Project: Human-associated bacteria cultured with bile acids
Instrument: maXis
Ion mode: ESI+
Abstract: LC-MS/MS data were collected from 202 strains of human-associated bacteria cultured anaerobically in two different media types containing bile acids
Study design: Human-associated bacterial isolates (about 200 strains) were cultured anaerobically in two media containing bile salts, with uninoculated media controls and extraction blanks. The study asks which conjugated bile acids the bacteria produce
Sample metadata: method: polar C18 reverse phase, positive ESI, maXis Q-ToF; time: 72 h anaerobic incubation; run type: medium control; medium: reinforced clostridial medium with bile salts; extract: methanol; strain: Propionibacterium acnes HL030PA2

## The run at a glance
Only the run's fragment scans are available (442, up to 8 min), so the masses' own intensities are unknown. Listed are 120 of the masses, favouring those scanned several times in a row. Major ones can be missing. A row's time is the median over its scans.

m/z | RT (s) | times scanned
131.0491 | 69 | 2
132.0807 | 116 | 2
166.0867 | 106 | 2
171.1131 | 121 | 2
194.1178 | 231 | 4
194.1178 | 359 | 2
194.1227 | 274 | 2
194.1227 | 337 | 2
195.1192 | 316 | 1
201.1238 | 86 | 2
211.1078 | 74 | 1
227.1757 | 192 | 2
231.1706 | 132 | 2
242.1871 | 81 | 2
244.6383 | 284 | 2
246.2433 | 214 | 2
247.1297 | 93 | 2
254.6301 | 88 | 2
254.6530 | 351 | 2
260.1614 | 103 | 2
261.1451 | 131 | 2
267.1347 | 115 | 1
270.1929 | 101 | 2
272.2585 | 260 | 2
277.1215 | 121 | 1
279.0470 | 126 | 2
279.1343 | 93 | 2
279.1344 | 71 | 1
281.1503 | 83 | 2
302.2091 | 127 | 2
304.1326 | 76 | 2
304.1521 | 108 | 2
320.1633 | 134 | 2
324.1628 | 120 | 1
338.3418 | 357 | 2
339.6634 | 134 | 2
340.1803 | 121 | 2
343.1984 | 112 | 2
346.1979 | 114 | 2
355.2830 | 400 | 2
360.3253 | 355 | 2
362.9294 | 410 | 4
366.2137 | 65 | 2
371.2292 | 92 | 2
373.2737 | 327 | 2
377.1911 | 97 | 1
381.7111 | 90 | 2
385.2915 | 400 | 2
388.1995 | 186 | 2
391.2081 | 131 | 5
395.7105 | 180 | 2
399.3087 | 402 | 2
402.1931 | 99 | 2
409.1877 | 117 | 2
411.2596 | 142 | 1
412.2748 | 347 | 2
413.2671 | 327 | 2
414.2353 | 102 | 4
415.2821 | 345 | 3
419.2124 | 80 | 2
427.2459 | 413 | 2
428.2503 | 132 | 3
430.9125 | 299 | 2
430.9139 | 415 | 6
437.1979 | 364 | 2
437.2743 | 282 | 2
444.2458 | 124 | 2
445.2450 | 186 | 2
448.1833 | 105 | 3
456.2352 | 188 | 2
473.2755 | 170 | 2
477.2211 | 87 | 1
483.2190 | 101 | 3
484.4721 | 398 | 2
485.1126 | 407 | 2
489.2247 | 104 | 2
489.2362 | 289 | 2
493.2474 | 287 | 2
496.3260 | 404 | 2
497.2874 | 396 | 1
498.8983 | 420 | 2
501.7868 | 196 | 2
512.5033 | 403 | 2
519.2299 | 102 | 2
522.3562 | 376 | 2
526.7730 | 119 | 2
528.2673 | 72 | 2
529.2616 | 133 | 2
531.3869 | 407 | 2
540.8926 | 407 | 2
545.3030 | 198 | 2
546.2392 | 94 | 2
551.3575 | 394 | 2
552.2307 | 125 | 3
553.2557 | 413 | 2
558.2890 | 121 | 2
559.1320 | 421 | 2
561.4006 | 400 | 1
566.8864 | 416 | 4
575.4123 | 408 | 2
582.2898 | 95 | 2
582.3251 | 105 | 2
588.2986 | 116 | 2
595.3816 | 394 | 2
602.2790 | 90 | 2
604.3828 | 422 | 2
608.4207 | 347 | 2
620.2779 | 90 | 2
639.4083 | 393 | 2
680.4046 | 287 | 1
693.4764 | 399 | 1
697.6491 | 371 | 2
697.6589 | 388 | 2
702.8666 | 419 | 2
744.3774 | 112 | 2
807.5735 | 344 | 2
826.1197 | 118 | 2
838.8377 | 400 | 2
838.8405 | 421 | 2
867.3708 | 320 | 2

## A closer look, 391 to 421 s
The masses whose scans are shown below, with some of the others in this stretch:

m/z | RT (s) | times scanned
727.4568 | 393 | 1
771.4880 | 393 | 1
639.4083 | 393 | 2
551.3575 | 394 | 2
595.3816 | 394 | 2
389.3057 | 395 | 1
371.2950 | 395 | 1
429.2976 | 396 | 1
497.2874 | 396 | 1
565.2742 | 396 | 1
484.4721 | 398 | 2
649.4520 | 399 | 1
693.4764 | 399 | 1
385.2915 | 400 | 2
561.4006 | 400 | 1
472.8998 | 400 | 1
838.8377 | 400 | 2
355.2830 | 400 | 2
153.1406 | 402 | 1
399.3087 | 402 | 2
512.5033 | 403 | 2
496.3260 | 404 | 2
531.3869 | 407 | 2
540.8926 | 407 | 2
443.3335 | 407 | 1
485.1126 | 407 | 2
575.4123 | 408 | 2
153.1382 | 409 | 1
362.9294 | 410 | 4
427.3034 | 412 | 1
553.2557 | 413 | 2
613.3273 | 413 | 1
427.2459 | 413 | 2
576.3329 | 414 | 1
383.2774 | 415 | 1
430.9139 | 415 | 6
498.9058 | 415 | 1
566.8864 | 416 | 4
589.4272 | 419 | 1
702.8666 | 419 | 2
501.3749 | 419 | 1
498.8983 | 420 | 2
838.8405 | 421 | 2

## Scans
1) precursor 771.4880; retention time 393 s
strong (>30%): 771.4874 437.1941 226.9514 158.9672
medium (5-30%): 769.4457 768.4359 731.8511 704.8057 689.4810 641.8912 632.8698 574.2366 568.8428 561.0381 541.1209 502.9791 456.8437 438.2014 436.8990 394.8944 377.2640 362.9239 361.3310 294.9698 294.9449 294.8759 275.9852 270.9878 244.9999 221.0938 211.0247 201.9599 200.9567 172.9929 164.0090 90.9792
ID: Tentative composition C40H72N2O10P+. A better scan would help confirm this.

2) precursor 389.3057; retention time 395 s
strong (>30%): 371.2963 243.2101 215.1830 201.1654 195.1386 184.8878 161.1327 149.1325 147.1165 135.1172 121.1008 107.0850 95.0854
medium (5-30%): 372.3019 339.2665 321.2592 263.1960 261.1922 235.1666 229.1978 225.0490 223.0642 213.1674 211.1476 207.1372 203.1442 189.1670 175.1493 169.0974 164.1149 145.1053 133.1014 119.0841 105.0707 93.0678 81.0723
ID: Composition C25H41O3+; not identified further.
Assigned peaks:
371.2963 C25H39O2+
339.2665 C24H35O+
321.2592 C24H33+
243.2101 C18H27+
211.1476 C16H19+
207.1372 C13H19O2+
195.1386 C12H19O2+
161.1327 C12H17+
149.1325 C11H17+
147.1165 C11H15+
135.1172 C10H15+
133.1014 C10H13+
121.1008 C9H13+
107.0850 C8H11+
105.0707 C8H9+
95.0854 C7H11+

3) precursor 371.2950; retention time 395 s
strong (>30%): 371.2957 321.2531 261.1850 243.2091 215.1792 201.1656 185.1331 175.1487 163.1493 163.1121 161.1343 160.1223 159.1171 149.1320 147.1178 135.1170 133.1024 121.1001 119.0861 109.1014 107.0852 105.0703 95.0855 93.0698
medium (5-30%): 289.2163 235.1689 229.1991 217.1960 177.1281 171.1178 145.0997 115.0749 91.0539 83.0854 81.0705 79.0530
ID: Composition C25H39O2+; not identified further.
Assigned peaks:
371.2957 precursor
289.2163 C19H29O2+
261.1850 C17H25O2+
243.2091 C18H27+
235.1689 C15H23O2+
217.1960 C16H25+
215.1792 C16H23+
185.1331 C14H17+
177.1281 C12H17O+
175.1487 C13H19+
163.1121 C11H15O+
159.1171 C12H15+
149.1320 C11H17+
135.1170 C10H15+
121.1001 C9H13+
119.0861 C9H11+
115.0749 C6H11O2+
109.1014 C8H13+
107.0852 C8H11+
105.0703 C8H9+
95.0855 C7H11+
93.0698 C7H9+
91.0539 C7H7+
83.0854 C6H11+
81.0705 C6H9+

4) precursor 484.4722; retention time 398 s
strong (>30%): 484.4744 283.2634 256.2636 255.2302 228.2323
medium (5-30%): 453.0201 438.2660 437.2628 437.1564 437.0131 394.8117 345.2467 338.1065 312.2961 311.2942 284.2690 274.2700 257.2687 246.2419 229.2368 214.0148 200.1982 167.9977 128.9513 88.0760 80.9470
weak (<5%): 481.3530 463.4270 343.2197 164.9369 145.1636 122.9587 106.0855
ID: Tentative composition C30H62NO3+.
Assigned peaks:
484.4744 precursor
311.2942 C20H39O2+
283.2634 C18H35O2+
256.2636 C16H34NO+
255.2302 C16H31O2+
246.2419 C14H32NO2+
228.2323 C14H30NO+
106.0855 C4H12NO2+
88.0760 C4H10NO+

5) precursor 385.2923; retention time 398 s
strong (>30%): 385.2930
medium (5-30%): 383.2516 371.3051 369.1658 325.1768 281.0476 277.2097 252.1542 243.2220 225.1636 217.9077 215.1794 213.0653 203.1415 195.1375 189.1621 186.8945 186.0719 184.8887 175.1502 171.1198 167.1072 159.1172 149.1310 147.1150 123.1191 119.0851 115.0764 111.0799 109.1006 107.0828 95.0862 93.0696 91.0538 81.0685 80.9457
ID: Likely siloxane background ion. A better scan would help confirm this.

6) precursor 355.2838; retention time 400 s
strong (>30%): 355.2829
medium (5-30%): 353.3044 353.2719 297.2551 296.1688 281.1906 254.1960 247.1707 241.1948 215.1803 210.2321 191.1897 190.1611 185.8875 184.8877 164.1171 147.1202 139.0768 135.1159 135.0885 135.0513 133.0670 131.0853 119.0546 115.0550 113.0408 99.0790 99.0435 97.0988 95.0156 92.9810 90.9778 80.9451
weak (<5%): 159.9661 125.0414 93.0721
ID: Tentative composition C21H39O4+. A better scan would help confirm this.

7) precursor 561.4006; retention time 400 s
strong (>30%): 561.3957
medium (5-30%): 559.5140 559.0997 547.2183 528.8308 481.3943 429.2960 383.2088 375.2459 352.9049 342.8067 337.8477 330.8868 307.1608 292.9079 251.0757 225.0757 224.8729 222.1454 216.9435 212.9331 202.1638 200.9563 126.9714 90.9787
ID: Tentative composition C28H58NaO9+. A better scan would help confirm this.

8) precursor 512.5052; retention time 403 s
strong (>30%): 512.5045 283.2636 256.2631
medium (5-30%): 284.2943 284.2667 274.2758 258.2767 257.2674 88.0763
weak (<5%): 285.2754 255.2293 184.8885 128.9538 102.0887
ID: Composition C32H66NO3+; not identified further. A better scan would help confirm this.
Assigned peaks:
512.5045 precursor
284.2943 C18H38NO+
283.2636 C18H35O2+
256.2631 C16H34NO+
88.0763 C4H10NO+

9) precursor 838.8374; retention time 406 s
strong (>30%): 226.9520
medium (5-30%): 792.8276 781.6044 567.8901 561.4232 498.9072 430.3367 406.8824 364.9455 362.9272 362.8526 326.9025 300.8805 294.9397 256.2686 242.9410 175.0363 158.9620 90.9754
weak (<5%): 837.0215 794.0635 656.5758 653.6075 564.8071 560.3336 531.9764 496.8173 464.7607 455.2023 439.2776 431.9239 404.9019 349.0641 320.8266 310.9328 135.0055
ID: Likely salt cluster ion. A better scan would help confirm this.

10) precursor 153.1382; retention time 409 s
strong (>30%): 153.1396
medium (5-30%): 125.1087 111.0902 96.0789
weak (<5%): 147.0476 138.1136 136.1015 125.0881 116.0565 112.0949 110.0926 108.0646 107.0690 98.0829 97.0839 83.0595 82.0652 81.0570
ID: Composition C9H17N2+; not identified further.

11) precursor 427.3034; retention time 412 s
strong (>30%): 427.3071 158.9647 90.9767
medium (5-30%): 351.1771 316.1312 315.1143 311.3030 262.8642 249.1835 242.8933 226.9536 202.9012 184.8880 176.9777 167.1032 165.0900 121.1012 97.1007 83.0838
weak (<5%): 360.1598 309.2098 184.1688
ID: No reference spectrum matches. No formula scored well. Fragments with one fitting formula: 121.1012 C9H13+, 97.1007 C7H13+.

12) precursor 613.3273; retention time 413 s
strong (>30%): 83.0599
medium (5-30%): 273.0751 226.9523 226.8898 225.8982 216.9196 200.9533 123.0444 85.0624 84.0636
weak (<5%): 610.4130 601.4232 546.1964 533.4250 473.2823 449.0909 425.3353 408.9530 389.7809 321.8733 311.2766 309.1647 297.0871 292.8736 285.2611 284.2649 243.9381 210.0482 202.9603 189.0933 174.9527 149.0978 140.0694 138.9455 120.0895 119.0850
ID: Tentative composition C34H37N12+. A better scan would help confirm this.
Assigned peaks:
309.1647 C24H21+
83.0599 C4H7N2+

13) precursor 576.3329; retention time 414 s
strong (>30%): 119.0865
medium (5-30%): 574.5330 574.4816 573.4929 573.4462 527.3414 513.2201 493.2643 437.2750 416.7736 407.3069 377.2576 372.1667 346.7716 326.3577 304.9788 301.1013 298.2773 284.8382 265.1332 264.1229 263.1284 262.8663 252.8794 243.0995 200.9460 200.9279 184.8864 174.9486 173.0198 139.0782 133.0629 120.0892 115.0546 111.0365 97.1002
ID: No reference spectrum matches. No formula scored well. Fragments with one fitting formula: 115.0546 C9H7+, 97.1002 C7H13+.

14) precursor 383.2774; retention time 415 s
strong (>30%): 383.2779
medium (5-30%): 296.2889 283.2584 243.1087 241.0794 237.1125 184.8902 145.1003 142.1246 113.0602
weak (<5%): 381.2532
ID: Tentative composition C22H39O5+. A better scan would help confirm this.

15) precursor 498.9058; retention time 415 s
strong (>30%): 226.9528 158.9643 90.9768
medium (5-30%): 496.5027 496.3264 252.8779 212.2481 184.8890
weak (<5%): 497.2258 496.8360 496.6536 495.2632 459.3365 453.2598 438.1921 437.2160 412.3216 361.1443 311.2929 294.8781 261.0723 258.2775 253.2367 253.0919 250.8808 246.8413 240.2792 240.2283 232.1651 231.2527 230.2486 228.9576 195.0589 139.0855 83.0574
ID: Likely inorganic or metal-containing ion.

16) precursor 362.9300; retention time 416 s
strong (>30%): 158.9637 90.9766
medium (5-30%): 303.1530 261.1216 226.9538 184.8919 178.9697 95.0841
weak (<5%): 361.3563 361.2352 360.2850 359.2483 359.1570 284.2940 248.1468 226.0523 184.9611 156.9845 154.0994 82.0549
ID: Likely salt cluster ion.

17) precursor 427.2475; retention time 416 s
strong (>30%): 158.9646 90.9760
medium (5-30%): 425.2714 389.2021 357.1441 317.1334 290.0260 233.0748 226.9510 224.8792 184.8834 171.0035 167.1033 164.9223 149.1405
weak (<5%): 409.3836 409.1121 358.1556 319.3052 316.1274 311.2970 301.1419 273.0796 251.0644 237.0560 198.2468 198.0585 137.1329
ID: Tentative composition C24H36NaO5+. A better scan would help confirm this. Much of the strong signal is not assigned to this ion.

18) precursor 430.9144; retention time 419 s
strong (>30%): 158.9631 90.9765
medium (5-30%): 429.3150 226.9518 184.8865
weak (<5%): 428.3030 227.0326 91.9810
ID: Likely salt cluster ion.

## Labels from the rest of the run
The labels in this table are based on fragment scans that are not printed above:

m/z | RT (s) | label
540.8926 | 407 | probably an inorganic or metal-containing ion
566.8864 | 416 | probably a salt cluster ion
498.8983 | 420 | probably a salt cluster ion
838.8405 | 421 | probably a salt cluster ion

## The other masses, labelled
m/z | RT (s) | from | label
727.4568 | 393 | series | probably an ethoxylated polymer, one of a series 44.026 Da apart in neutral mass
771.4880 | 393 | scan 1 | tentatively C40H72N2O10P+
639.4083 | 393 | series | probably an ethoxylated polymer, one of a series 44.026 Da apart in neutral mass
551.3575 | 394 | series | probably an ethoxylated polymer, one of a series 44.026 Da apart in neutral mass
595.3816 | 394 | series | probably an ethoxylated polymer, one of a series 44.026 Da apart in neutral mass
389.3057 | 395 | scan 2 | C25H41O3+
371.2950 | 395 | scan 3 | C25H39O2+
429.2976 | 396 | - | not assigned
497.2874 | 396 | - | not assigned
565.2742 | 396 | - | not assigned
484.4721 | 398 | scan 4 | tentatively C30H62NO3+
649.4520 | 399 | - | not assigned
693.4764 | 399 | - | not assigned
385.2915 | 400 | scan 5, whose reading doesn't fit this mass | not assigned
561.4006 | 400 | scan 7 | tentatively C28H58NaO9+
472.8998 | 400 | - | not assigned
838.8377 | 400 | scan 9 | probably a salt cluster ion
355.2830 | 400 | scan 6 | tentatively C21H39O4+
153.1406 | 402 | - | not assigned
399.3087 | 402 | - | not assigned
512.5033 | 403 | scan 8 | probably C32H66NO3+
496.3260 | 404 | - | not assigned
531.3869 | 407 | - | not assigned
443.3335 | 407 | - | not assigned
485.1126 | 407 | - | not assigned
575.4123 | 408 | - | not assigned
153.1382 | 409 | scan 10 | probably C9H17N2+
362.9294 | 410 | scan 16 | probably a salt cluster ion
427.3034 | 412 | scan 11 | not assigned
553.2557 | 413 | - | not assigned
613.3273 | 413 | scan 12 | tentatively C34H37N12+
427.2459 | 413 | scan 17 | tentatively C24H36NaO5+ (the spectrum may be mixed)
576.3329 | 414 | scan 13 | not assigned
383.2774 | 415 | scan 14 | tentatively C22H39O5+
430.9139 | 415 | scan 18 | probably a salt cluster ion
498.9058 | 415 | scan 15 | probably an inorganic or metal-containing ion
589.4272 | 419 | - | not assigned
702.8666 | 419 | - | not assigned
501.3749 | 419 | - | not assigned